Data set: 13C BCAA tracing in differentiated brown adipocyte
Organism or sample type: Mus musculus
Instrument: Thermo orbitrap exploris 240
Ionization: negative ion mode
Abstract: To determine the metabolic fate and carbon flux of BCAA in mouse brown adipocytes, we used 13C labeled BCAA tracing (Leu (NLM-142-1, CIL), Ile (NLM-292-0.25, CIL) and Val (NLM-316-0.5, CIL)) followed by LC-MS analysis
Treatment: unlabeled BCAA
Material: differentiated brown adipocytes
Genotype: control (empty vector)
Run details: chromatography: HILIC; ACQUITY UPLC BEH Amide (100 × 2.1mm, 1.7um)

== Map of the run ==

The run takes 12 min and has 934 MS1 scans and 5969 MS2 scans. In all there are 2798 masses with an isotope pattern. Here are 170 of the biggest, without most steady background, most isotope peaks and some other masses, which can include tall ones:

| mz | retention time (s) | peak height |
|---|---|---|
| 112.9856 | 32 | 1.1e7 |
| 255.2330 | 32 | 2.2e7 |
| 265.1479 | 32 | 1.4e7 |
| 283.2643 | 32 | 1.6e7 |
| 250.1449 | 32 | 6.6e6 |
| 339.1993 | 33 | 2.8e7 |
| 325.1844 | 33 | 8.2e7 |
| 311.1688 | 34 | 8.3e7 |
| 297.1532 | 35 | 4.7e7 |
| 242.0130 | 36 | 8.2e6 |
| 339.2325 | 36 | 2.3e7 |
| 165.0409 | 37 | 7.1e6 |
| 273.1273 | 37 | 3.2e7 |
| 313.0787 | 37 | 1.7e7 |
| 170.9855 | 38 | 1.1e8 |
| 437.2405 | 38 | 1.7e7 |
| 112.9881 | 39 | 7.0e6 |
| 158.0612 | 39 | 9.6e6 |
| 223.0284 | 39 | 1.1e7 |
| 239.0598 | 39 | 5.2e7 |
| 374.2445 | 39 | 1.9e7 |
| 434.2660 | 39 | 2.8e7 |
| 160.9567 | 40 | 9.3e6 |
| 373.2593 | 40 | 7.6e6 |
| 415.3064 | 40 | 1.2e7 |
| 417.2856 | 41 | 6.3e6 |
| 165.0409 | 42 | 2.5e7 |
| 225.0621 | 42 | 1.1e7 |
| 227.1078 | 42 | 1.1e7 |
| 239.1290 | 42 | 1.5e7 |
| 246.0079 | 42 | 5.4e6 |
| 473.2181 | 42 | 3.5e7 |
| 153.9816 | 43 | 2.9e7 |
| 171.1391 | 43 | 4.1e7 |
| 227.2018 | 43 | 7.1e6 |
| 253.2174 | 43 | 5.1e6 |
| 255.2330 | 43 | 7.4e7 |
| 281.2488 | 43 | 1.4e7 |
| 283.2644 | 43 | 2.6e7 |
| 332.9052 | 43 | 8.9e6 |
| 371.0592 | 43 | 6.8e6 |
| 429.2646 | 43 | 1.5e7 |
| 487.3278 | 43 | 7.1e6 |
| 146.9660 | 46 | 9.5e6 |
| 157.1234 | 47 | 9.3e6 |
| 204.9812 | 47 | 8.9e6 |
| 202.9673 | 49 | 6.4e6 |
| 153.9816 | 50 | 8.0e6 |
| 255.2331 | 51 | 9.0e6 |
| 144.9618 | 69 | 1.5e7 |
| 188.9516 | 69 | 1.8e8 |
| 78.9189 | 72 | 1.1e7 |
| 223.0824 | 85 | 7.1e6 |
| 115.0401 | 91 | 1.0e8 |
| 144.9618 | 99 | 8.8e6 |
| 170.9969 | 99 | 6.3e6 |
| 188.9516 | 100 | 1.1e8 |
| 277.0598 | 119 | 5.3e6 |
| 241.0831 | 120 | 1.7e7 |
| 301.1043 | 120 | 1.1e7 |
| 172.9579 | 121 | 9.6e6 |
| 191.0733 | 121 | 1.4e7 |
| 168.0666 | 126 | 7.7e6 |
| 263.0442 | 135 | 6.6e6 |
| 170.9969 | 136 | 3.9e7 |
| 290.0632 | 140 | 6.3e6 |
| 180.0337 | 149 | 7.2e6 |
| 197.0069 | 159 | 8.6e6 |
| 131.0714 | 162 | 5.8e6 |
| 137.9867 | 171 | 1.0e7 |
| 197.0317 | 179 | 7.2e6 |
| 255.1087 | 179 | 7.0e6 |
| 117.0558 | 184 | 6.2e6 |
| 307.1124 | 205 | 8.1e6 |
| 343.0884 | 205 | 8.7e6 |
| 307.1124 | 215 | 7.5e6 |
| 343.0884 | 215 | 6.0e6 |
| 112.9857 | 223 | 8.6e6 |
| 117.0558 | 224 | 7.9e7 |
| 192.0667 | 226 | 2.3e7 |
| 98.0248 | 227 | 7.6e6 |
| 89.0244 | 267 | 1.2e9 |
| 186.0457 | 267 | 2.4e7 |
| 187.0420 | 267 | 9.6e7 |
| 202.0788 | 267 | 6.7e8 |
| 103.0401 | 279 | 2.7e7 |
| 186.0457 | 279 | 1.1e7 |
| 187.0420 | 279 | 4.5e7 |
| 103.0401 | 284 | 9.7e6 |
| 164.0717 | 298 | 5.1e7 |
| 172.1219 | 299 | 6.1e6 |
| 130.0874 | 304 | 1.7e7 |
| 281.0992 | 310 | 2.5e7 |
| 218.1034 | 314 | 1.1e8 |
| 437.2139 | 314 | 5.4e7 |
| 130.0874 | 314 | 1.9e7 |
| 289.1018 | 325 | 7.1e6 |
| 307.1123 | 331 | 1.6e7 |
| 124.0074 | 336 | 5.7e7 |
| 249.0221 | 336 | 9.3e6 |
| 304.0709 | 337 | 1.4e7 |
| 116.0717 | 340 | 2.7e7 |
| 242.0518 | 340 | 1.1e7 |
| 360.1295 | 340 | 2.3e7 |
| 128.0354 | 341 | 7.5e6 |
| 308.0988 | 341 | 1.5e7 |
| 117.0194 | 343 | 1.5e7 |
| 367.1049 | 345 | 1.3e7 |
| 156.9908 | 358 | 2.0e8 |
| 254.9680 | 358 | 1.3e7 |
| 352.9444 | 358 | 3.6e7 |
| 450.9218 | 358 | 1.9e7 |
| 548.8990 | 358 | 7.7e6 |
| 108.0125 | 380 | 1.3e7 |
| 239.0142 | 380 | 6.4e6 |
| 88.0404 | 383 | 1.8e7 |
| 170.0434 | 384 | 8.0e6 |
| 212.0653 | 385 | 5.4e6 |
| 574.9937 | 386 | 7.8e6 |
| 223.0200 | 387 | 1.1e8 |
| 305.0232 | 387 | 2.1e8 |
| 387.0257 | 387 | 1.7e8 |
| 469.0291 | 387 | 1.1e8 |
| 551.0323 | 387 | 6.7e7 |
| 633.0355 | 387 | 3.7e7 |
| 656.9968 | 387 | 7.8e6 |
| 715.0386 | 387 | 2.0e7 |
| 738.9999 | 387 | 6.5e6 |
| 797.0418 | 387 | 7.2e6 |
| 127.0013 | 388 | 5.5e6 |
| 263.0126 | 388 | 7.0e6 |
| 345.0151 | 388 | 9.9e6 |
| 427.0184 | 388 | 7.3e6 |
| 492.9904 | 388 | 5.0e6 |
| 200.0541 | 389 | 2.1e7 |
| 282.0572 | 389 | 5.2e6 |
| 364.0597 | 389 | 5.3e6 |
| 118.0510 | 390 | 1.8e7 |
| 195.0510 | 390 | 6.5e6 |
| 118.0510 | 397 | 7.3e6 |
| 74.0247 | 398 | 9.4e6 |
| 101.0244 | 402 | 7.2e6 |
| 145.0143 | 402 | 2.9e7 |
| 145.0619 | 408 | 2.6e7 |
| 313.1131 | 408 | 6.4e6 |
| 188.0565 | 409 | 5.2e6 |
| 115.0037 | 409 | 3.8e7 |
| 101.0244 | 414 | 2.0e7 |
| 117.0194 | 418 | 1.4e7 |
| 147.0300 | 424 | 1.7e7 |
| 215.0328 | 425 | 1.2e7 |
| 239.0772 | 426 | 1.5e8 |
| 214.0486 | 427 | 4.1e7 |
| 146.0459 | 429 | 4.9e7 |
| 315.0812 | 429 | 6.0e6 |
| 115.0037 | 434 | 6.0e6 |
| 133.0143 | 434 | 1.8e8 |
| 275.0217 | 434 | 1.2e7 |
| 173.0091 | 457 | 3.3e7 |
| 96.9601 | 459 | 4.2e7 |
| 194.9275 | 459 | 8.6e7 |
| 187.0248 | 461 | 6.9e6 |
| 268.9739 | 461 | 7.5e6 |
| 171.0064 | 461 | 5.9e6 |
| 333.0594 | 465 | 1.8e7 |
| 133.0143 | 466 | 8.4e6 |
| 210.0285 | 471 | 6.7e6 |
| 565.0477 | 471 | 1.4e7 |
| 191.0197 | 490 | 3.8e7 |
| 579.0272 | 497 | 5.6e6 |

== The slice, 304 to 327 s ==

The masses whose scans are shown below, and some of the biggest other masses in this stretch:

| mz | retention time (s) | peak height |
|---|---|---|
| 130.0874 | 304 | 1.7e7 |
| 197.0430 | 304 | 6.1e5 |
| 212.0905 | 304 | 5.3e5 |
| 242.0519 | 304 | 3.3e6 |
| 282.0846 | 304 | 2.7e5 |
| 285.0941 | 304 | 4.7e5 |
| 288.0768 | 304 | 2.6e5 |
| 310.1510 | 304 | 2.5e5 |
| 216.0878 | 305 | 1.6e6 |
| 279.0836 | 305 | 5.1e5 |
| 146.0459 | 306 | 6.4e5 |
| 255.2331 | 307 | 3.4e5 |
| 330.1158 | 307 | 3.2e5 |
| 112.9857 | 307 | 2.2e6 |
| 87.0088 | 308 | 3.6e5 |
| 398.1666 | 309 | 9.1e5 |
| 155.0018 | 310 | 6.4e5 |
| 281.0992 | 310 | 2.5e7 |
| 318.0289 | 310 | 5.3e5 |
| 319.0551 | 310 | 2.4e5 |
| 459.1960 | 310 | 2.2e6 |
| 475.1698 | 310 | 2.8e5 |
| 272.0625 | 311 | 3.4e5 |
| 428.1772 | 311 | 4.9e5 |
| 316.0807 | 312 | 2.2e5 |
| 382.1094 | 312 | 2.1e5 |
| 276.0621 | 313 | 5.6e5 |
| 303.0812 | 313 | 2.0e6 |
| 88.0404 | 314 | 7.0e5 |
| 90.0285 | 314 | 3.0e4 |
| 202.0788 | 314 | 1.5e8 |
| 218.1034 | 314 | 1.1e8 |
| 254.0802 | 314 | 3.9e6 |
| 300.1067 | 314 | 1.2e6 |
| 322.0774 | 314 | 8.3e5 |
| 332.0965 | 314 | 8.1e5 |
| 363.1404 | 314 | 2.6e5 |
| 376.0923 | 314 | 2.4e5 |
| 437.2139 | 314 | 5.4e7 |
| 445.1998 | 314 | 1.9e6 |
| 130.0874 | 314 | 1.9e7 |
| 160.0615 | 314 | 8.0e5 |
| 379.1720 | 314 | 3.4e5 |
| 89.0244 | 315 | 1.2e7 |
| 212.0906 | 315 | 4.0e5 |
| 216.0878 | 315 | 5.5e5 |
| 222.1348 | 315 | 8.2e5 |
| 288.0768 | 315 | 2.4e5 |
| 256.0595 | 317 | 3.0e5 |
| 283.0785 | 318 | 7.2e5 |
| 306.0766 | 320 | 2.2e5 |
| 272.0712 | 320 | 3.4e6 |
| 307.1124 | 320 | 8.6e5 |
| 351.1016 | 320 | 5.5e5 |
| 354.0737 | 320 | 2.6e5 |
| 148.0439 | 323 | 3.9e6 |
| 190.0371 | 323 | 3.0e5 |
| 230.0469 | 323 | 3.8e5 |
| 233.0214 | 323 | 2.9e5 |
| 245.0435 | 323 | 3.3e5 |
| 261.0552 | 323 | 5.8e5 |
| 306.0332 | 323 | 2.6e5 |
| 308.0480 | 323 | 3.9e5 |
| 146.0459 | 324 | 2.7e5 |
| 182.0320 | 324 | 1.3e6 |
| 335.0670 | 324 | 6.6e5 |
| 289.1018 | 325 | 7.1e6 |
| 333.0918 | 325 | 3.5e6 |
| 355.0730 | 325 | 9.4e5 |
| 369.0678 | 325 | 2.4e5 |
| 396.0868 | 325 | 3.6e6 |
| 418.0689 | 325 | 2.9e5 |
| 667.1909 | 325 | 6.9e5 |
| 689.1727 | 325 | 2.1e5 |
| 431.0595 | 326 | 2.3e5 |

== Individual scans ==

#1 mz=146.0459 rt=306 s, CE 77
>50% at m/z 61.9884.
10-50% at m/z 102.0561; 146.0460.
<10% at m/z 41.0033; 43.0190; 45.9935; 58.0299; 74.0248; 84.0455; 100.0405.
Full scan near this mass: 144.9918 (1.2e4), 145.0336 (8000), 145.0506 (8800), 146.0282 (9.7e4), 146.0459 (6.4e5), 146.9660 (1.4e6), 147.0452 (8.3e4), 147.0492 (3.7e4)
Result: Ion formula C5H8NO4-; adduct and structure open. Possibly formed in the source.
Assigned peaks:
  m/z 146.0460 C5H8NO4- (precursor)
  m/z 102.0561 C4H8NO2-
  m/z 74.0248 C2H4NO2-
  m/z 58.0299 C2H4NO-
  m/z 43.0190 C2H3O-

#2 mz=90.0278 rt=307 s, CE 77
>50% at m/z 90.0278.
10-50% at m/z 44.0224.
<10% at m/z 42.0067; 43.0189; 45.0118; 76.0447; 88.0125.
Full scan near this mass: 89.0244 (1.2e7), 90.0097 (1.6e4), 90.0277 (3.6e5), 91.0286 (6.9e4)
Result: Ion formula C3H5O3-; adduct and structure open. What was isolated is the M+1 isotope of that ion.

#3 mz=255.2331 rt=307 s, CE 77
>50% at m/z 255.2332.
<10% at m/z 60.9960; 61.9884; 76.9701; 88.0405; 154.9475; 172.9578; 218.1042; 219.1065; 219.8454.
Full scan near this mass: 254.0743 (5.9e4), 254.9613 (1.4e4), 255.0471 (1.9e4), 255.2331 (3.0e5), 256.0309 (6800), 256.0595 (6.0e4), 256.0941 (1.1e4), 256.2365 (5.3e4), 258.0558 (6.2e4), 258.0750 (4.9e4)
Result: Ion formula C16H31O2-; adduct and structure open.

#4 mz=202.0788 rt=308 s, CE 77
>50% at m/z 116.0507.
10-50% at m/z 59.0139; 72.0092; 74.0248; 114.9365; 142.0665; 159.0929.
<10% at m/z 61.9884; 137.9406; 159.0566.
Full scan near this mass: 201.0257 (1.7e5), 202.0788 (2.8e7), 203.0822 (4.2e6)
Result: Not annotated.

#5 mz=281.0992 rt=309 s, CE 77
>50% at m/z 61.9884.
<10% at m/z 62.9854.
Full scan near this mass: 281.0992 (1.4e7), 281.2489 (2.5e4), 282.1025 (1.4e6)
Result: Tentative composition C9H17N2O8-.

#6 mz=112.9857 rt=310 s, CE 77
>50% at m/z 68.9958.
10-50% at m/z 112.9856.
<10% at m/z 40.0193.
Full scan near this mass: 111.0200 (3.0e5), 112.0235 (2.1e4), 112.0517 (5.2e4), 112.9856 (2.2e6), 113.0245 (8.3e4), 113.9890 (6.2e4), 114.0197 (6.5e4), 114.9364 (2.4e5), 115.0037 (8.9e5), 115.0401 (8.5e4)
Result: Likely Trifluoroacetic acid, O=C(O)C(F)(F)F (C2HF3O2, [M-H]-). Class: Carboxylic acids and derivatives.
Assigned peaks:
  m/z 112.9856 C2F3O2- (precursor)
  m/z 68.9958 CF3-
Possible structures for C2HF3O2 [M-H]- (probability):
  Trifluoroacetic acid, O=C(O)C(F)(F)F: 0.82
  other: 0.18

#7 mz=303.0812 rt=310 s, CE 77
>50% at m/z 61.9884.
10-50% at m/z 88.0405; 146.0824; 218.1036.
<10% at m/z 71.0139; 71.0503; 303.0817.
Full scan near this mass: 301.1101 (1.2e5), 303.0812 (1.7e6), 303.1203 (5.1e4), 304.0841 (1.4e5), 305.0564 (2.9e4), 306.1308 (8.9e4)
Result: Ion formula C9H16N2NaO8-; adduct and structure open. This ion alone may not settle the call.
Assigned peaks:
  m/z 303.0817 C9H16N2NaO8- (precursor)
  m/z 146.0824 C6H12NO3-
  m/z 88.0405 C3H6NO2-
  m/z 71.0139 C3H3O2-

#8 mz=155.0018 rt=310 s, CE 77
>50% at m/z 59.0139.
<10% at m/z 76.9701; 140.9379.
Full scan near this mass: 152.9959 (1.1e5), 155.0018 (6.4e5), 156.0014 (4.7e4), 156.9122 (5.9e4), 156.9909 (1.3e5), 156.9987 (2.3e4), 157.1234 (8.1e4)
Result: Tentative composition C3H7O5S-. This scan alone may not settle the call.
Assigned peaks:
  m/z 76.9701 CHO2S-
  m/z 59.0139 C2H3O2-

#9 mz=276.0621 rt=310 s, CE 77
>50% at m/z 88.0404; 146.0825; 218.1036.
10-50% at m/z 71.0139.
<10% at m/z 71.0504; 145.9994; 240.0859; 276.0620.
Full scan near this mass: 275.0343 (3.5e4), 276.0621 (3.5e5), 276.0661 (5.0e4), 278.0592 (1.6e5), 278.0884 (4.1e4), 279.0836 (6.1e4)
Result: Ion formula C9H16ClNNaO5-; adduct and structure open. This ion alone may not settle the call.
Assigned peaks:
  m/z 276.0620 C9H16ClNNaO5- (precursor)
  m/z 218.1036 C9H16NO5-
  m/z 146.0825 C6H12NO3-
  m/z 88.0404 C3H6NO2-
  m/z 71.0504 C4H7O-
  m/z 71.0139 C3H3O2-

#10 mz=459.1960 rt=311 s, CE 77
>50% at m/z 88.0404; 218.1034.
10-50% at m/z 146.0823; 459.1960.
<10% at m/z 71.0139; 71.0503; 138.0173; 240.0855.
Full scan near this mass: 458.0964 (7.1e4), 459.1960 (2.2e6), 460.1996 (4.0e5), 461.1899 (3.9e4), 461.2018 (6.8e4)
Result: Ion formula C18H32N2NaO10-; adduct and structure open. This ion alone may not settle the call.
Assigned peaks:
  m/z 459.1960 C18H32N2NaO10- (precursor)
  m/z 240.0855 C9H15NNaO5-
  m/z 218.1034 C9H16NO5-
  m/z 146.0823 C6H12NO3-
  m/z 88.0404 C3H6NO2-
  m/z 71.0503 C4H7O-
  m/z 71.0139 C3H3O2-

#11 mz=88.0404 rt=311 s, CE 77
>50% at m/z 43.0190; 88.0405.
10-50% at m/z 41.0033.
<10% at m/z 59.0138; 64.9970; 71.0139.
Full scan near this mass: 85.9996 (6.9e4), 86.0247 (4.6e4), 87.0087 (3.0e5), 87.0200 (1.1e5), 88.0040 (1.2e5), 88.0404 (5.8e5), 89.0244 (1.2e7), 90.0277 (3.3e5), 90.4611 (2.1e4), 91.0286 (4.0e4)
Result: Appears at about the same time as scan 7, which has this ion among its fragments, so it may be a piece formed before the scan. From this scan alone: Ion formula C3H6NO2-; adduct and structure open. Possibly formed in the source.
Assigned peaks:
  m/z 88.0405 C3H6NO2- (precursor)
  m/z 71.0139 C3H3O2-
  m/z 59.0138 C2H3O2-
  m/z 43.0190 C2H3O-
  m/z 41.0033 C2HO-

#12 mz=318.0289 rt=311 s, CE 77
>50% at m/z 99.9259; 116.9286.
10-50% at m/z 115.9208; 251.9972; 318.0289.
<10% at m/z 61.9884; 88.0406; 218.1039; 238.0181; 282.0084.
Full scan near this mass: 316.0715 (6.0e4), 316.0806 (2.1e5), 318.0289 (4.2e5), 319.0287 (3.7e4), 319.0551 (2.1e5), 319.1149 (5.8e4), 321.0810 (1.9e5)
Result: By mass alone: 88.0406 C3H6NO2-.

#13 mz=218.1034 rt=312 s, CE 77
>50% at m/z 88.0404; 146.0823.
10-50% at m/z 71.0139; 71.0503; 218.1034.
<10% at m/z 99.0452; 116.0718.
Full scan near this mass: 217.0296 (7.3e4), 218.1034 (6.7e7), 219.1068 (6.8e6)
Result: Neutral formula C9H17NO5 ([M-H]-); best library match pantothenic acid, SMILES CC(C)(CO)C(O)C(=O)NCCC(=O)O. No standard was run, so an isomer is possible. (Organic oxygen compounds > Organooxygen compounds).
Assigned peaks:
  m/z 218.1034 C9H16NO5- (precursor)
  m/z 146.0823 C6H12NO3- from *NC(=O)C(O)C(C)(C)CO
  m/z 116.0718 C5H10NO2-
  m/z 99.0452 C5H7O2-
  m/z 88.0404 C3H6NO2-
  m/z 71.0503 C4H7O- from *C(C)(C)CO
  m/z 71.0139 C3H3O2-

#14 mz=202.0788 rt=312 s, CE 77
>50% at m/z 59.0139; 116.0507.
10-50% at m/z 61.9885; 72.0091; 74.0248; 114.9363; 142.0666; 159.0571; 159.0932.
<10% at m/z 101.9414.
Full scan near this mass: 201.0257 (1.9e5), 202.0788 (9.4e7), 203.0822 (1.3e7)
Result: Not annotated.

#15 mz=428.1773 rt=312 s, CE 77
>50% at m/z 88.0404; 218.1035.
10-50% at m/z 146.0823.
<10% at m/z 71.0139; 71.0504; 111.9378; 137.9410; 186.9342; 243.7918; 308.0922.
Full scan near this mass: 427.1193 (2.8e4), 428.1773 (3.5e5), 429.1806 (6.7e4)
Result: Ion C16H30NO12-, likely [M+HCOO]- of C15H29NO10; structure open.
Assigned peaks:
  m/z 218.1035 C9H16NO5-
  m/z 146.0823 C6H12NO3-
  m/z 88.0404 C3H6NO2-
  m/z 71.0504 C4H7O-
  m/z 71.0139 C3H3O2-
Possible structures for C15H29NO10 [M+HCOO]- (probability):
  CC(C)(CO)C(O)C(=O)NCCC(=O)OCC(O)C(O)C(O)C(O)CO (in silico): 0.21
  other: 0.79

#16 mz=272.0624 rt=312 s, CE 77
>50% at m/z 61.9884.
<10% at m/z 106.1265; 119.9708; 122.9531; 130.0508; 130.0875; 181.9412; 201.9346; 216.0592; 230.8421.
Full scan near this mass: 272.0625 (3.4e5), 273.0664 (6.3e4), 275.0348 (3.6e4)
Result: Ranked ion formulas (unconfirmed): C7H14NO10-, score 0.80.

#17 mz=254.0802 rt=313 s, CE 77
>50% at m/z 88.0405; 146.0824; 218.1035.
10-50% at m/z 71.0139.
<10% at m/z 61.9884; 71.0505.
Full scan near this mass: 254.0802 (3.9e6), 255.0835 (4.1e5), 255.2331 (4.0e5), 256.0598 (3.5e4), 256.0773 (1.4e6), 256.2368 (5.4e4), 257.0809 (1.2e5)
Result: Appears at about the same time as scan 13, and together they fit one molecule, C9H17NO5, as [M-H]- there and [M+Cl]- here. [M+Cl]- of C9H17NO5: pantothenic acid, CC(C)(CO)C(O)C(=O)NCCC(=O)O.
Assigned peaks:
  m/z 218.1035 C9H16NO5-
  m/z 146.0824 C6H12NO3- from *NC(=O)C(O)C(C)(C)CO
  m/z 88.0405 C3H6NO2-
  m/z 71.0505 C4H7O- from *C(C)(C)CO
  m/z 71.0139 C3H3O2-
Possible structures for C9H17NO5 [M+Cl]- (probability):
  pantothenic acid, CC(C)(CO)C(O)C(=O)NCCC(=O)O: 0.97
  other: 0.03

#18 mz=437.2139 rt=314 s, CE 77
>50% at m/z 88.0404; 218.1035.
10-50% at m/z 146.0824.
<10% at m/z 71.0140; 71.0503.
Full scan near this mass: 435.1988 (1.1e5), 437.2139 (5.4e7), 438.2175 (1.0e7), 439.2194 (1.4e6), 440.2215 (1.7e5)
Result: Comes out with scan 13, and the two masses fit one molecule, C9H17NO5, as [M-H]- there and [2M-H]- here. So this ion is probably C18H33N2O10-.
Assigned peaks:
  m/z 218.1035 C9H16NO5-
  m/z 146.0824 C6H12NO3-
  m/z 88.0404 C3H6NO2-
  m/z 71.0503 C4H7O-
  m/z 71.0140 C3H3O2-

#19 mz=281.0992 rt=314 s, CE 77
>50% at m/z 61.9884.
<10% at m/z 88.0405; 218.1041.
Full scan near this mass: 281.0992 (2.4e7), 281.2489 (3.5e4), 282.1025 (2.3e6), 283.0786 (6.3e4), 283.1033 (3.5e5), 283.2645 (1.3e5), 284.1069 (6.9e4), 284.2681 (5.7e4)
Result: Ion formula C9H17N2O8-; adduct and structure open.

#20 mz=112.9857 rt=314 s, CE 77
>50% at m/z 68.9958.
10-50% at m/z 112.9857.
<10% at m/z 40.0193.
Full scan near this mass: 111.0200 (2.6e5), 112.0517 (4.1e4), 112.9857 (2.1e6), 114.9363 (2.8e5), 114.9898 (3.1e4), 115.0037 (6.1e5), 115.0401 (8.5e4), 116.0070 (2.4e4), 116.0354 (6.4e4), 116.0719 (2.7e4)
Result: Likely Trifluoroacetic acid, O=C(O)C(F)(F)F (C2HF3O2, [M-H]-). Class: Carboxylic acids and derivatives.
Assigned peaks:
  m/z 112.9857 C2F3O2- (precursor)
  m/z 68.9958 CF3-
Possible structures for C2HF3O2 [M-H]- (probability):
  Trifluoroacetic acid, O=C(O)C(F)(F)F: 0.82
  other: 0.18

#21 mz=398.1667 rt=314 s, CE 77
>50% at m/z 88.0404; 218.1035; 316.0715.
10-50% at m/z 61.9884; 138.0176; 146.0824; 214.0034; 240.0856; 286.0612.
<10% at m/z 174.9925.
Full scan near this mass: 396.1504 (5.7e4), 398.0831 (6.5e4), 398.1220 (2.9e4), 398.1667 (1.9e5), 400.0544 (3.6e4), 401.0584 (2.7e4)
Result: Tentative composition C15H28NO11-.
Assigned peaks:
  m/z 218.1035 C9H16NO5-
  m/z 146.0824 C6H12NO3-
  m/z 88.0404 C3H6NO2-

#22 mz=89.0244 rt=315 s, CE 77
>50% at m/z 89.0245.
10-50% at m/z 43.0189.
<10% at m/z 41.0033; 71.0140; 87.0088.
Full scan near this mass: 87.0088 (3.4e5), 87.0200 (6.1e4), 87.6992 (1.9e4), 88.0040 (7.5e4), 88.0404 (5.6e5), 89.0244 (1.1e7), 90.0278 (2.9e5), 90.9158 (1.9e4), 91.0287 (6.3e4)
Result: Ion formula C3H5O3-; adduct and structure open. Possibly formed in the source.
Assigned peaks:
  m/z 89.0245 C3H5O3- (precursor)
  m/z 71.0140 C3H3O2-
  m/z 43.0189 C2H3O-
  m/z 41.0033 C2HO-

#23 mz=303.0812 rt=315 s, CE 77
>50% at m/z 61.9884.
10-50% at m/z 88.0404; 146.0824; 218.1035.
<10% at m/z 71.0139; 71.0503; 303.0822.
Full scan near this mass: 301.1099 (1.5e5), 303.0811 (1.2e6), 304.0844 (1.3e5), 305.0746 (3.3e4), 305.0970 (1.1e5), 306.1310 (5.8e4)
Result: Ion formula C9H16N2NaO8-; adduct and structure open. This ion alone may not settle the call.
Assigned peaks:
  m/z 303.0822 C9H16N2NaO8- (precursor)
  m/z 146.0824 C6H12NO3-
  m/z 88.0404 C3H6NO2-
  m/z 71.0139 C3H3O2-

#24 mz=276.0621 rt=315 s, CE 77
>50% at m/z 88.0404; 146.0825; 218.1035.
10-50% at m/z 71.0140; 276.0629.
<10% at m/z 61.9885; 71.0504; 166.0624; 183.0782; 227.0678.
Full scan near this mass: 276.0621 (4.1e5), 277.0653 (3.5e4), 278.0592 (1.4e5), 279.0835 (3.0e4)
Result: Ion formula C9H16ClNNaO5-; adduct and structure open. This ion alone may not settle the call.
Assigned peaks:
  m/z 276.0629 C9H16ClNNaO5- (precursor)
  m/z 218.1035 C9H16NO5-
  m/z 146.0825 C6H12NO3-
  m/z 88.0404 C3H6NO2-
  m/z 71.0504 C4H7O-
  m/z 71.0140 C3H3O2-

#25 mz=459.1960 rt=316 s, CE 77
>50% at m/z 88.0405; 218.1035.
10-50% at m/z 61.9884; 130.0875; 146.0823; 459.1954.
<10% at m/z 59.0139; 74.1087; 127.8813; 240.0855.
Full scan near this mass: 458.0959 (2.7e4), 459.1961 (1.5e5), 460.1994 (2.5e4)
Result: Ion formula C18H32N2NaO10-; adduct and structure open. This ion alone may not settle the call.
Assigned peaks:
  m/z 459.1954 C18H32N2NaO10- (precursor)
  m/z 240.0855 C9H15NNaO5-
  m/z 218.1035 C9H16NO5-
  m/z 146.0823 C6H12NO3-
  m/z 130.0875 C6H12NO2-
  m/z 88.0405 C3H6NO2-
  m/z 59.0139 C2H3O2-

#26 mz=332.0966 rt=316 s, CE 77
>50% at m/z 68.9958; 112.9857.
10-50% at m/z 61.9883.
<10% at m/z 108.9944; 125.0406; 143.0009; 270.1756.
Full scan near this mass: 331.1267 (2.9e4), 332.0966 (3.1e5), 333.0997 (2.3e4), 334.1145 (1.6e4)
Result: Elutes with scan 13, and the two masses fit one molecule, C9H17NO5, as [M-H]- there and [M+CF3COO]- here. So this ion is probably C11H17F3NO7-.
Assigned peaks:
  m/z 112.9857 C2F3O2-
  m/z 108.9944 C2H2FO4-
  m/z 68.9958 CF3-

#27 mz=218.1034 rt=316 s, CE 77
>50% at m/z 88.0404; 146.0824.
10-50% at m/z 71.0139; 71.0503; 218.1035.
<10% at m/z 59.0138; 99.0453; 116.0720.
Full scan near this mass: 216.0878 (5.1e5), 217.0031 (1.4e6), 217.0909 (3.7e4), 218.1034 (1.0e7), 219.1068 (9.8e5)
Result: Putatively pantothenic acid (C9H17NO5, [M-H]-): CC(C)(CO)C(O)C(=O)NCCC(=O)O Stereochemistry is not determined. (Organooxygen compounds).
Assigned peaks:
  m/z 218.1035 C9H16NO5- (precursor)
  m/z 146.0824 C6H12NO3- from *NC(=O)C(O)C(C)(C)CO
  m/z 116.0720 C5H10NO2-
  m/z 99.0453 C5H7O2-
  m/z 88.0404 C3H6NO2-
  m/z 71.0503 C4H7O- from *C(C)(C)CO
  m/z 71.0139 C3H3O2-
  m/z 59.0138 C2H3O2- acetate or sugar cross-ring ion

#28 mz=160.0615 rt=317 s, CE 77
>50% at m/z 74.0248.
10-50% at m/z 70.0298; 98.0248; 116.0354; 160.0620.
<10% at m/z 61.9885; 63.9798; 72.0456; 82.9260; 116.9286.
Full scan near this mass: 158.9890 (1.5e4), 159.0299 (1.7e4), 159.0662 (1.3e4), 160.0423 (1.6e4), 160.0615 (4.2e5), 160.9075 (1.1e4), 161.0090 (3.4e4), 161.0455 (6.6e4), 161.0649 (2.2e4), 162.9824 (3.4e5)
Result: Level 2: C6H11NO4 | [M-H]- | CC(=O)NC(C(=O)O)C(C)O.
Assigned peaks:
  m/z 160.0620 C6H10NO4- (precursor)
  m/z 116.0354 C4H6NO3-
  m/z 98.0248 C4H4NO2-
  m/z 74.0248 C2H4NO2- glycinate
  m/z 72.0456 C3H6NO-
  m/z 70.0298 C3H4NO-

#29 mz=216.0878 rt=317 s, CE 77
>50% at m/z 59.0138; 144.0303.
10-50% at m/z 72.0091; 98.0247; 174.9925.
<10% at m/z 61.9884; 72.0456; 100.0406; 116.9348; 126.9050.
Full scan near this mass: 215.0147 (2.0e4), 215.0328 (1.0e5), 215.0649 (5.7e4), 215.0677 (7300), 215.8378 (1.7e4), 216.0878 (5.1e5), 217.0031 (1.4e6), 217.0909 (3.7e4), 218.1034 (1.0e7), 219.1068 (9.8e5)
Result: Ion C9H14NO5-, likely [M-H]- of C9H15NO5; structure open.
Assigned peaks:
  m/z 144.0303 C5H6NO4-
  m/z 98.0247 C4H4NO2-
  m/z 72.0091 C2H2NO2-
  m/z 59.0138 C2H3O2-

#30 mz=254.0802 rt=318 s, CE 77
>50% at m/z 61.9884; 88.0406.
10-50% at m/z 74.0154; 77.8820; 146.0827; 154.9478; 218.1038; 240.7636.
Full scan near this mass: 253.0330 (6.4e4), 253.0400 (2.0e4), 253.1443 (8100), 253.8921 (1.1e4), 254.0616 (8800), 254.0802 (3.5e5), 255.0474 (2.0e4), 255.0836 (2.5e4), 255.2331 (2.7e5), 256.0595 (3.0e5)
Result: Elutes with scan 13, and together they fit one molecule, C9H17NO5, as [M-H]- there and [M+Cl]- here. That would make the ion C9H17ClNO5-.
Assigned peaks:
  m/z 218.1038 C9H16NO5-
  m/z 146.0827 C6H12NO3-
  m/z 88.0406 C3H6NO2-

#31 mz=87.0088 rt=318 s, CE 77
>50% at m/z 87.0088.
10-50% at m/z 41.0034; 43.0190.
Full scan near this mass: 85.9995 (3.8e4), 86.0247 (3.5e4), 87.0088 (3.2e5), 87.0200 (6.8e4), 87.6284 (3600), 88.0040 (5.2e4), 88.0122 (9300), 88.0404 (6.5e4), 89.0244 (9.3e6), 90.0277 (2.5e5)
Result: Ion formula C3H3O3-; adduct and structure open.
Assigned peaks:
  m/z 87.0088 C3H3O3- (precursor)
  m/z 43.0190 C2H3O-
  m/z 41.0034 C2HO-

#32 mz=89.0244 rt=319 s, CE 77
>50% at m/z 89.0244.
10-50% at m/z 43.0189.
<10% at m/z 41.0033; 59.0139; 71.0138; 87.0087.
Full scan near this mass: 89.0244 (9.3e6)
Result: Ion formula C3H5O3-; adduct and structure open.
Assigned peaks:
  m/z 89.0244 C3H5O3- (precursor)
  m/z 71.0138 C3H3O2-
  m/z 59.0139 C2H3O2-
  m/z 43.0189 C2H3O-
  m/z 41.0033 C2HO-

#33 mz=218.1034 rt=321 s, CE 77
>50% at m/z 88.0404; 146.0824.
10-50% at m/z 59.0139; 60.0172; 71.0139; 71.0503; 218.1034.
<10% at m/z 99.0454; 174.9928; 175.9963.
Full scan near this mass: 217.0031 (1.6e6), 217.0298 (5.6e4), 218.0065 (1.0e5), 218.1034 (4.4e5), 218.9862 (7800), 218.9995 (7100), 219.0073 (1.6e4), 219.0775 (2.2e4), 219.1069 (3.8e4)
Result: Putatively pantothenic acid (C9H17NO5, [M-H]-): CC(C)(CO)C(O)C(=O)NCCC(=O)O.
Assigned peaks:
  m/z 218.1034 C9H16NO5- (precursor)
  m/z 146.0824 C6H12NO3- from *NC(=O)C(O)C(C)(C)CO
  m/z 99.0454 C5H7O2-
  m/z 88.0404 C3H6NO2-
  m/z 71.0503 C4H7O- from *C(C)(C)CO
  m/z 71.0139 C3H3O2-
  m/z 59.0139 C2H3O2- acetate or sugar cross-ring ion

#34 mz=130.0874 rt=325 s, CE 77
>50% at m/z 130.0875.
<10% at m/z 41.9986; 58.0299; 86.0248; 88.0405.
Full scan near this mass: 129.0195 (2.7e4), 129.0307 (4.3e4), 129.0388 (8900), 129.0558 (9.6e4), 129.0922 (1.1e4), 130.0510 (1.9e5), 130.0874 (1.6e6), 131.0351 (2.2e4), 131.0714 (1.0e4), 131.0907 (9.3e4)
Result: Ion formula C6H12NO2-; adduct and structure open. Class: Carboxylic acids and derivatives. Possibly formed in the source.
Assigned peaks:
  m/z 130.0875 C6H12NO2- (precursor)
  m/z 88.0405 C3H6NO2-
  m/z 86.0248 C3H4NO2-
  m/z 58.0299 C2H4NO-
  m/z 41.9986 CNO-

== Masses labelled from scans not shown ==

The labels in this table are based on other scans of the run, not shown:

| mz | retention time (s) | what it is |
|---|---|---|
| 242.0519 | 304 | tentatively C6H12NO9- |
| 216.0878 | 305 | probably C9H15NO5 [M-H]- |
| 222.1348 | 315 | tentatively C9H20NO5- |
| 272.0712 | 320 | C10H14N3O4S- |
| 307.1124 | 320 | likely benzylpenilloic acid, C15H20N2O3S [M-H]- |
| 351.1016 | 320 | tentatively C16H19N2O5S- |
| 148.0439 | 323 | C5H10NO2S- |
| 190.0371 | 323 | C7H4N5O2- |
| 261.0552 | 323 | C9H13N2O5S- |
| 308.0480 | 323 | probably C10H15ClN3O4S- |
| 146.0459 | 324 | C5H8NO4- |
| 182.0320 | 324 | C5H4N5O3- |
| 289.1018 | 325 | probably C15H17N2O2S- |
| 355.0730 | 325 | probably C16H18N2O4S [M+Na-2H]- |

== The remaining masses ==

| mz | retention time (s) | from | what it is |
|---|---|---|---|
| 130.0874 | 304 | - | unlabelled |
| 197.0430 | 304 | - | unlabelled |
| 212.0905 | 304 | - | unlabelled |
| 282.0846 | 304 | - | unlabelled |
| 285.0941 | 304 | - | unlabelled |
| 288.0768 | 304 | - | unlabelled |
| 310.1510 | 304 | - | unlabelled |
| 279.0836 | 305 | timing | probably [M+NO3]- of the molecule that gives 216.0878 (C9H15NO5) |
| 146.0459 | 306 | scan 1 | C5H8NO4- |
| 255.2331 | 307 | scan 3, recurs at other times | probably C16H31O2- (perhaps background, or a peak's tail) |
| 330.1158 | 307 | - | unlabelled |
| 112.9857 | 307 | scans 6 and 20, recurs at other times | likely Trifluoroacetic acid, C2HF3O2 [M-H]-, usually a lab contaminant (perhaps background, or a peak's tail) |
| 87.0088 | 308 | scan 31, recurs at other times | C3H3O3- (perhaps background, or a peak's tail) |
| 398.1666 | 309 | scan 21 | tentatively C15H28NO11- |
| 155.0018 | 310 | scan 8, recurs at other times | tentatively C3H7O5S- (perhaps background, or a peak's tail) |
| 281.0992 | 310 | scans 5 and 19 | tentatively C9H17N2O8- |
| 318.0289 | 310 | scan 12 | unlabelled |
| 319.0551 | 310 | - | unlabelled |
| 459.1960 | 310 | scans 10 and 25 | probably C18H32N2NaO10- |
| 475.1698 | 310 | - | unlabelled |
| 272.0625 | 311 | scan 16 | unlabelled |
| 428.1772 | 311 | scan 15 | probably C15H29NO10 [M+HCOO]- |
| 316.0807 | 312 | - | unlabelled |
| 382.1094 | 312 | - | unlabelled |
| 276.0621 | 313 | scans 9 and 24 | probably C9H16ClNNaO5- |
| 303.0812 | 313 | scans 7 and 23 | probably C9H16N2NaO8- |
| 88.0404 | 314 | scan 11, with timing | C3H6NO2-, probably an in-source fragment of the molecule that gives 218.1034 (putatively pantothenic acid) |
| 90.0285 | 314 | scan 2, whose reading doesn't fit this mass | unlabelled |
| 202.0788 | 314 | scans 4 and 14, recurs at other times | unlabelled (perhaps background, or a peak's tail) |
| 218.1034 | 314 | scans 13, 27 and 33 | putatively pantothenic acid, C9H17NO5 [M-H]- |
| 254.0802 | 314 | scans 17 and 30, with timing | probably [M+Cl]- of the molecule that gives 218.1034 (putatively pantothenic acid) |
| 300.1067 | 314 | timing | probably [M-H+CH3COONa]- of the molecule that gives 218.1034 (putatively pantothenic acid) |
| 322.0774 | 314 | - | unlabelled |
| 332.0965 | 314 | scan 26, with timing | probably [M+CF3COO]- of the molecule that gives 218.1034 (putatively pantothenic acid) |
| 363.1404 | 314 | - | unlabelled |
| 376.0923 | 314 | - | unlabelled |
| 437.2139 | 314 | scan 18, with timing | probably [2M-H]- of the molecule that gives 218.1034 (putatively pantothenic acid) |
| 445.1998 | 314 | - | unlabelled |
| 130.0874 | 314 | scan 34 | C6H12NO2- |
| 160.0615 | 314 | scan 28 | putatively CC(=O)NC(C(=O)O)C(C)O, C6H11NO4 [M-H]- |
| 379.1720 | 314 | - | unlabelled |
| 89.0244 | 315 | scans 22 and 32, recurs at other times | C3H5O3- (perhaps background, or a peak's tail) |
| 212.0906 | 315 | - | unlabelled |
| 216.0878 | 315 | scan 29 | probably C9H15NO5 [M-H]- |
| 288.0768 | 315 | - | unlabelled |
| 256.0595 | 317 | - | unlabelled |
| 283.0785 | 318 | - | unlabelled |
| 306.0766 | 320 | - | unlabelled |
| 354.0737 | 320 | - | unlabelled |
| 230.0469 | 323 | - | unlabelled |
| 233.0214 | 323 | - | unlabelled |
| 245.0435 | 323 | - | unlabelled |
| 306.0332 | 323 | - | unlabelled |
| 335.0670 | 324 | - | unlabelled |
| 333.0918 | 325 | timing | probably [M-H]- of the molecule that gives 355.0730 (C16H18N2O4S) |
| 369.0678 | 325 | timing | probably [M+Cl]- of the molecule that gives 355.0730 (C16H18N2O4S) |
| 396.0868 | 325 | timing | probably [M+NO3]- of the molecule that gives 355.0730 (C16H18N2O4S) |
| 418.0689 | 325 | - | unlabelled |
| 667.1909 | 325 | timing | probably [2M-H]- of the molecule that gives 355.0730 (C16H18N2O4S) |
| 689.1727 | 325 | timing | probably [2M+Na-2H]- of the molecule that gives 355.0730 (C16H18N2O4S) |
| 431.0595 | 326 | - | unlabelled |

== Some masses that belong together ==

- At 305 s, 2 masses probably come from one molecule, C9H15NO5: 216.0878 [M-H]- and 279.0836 [M+NO3]-.
- At 314 s, 6 masses probably come from one molecule, putatively pantothenic acid (C9H17NO5): 218.1034 [M-H]-, 254.0802 [M+Cl]-, 300.1067 [M-H+CH3COONa]-, 332.0965 [M+CF3COO]-, 437.2139 [2M-H]- and 88.0404 fragment.
- At 325 s, 6 masses probably come from one molecule, C16H18N2O4S: 355.0730 [M+Na-2H]-, 333.0918 [M-H]-, 369.0678 [M+Cl]-, 396.0868 [M+NO3]-, 667.1909 [2M-H]- and 689.1727 [2M+Na-2H]-.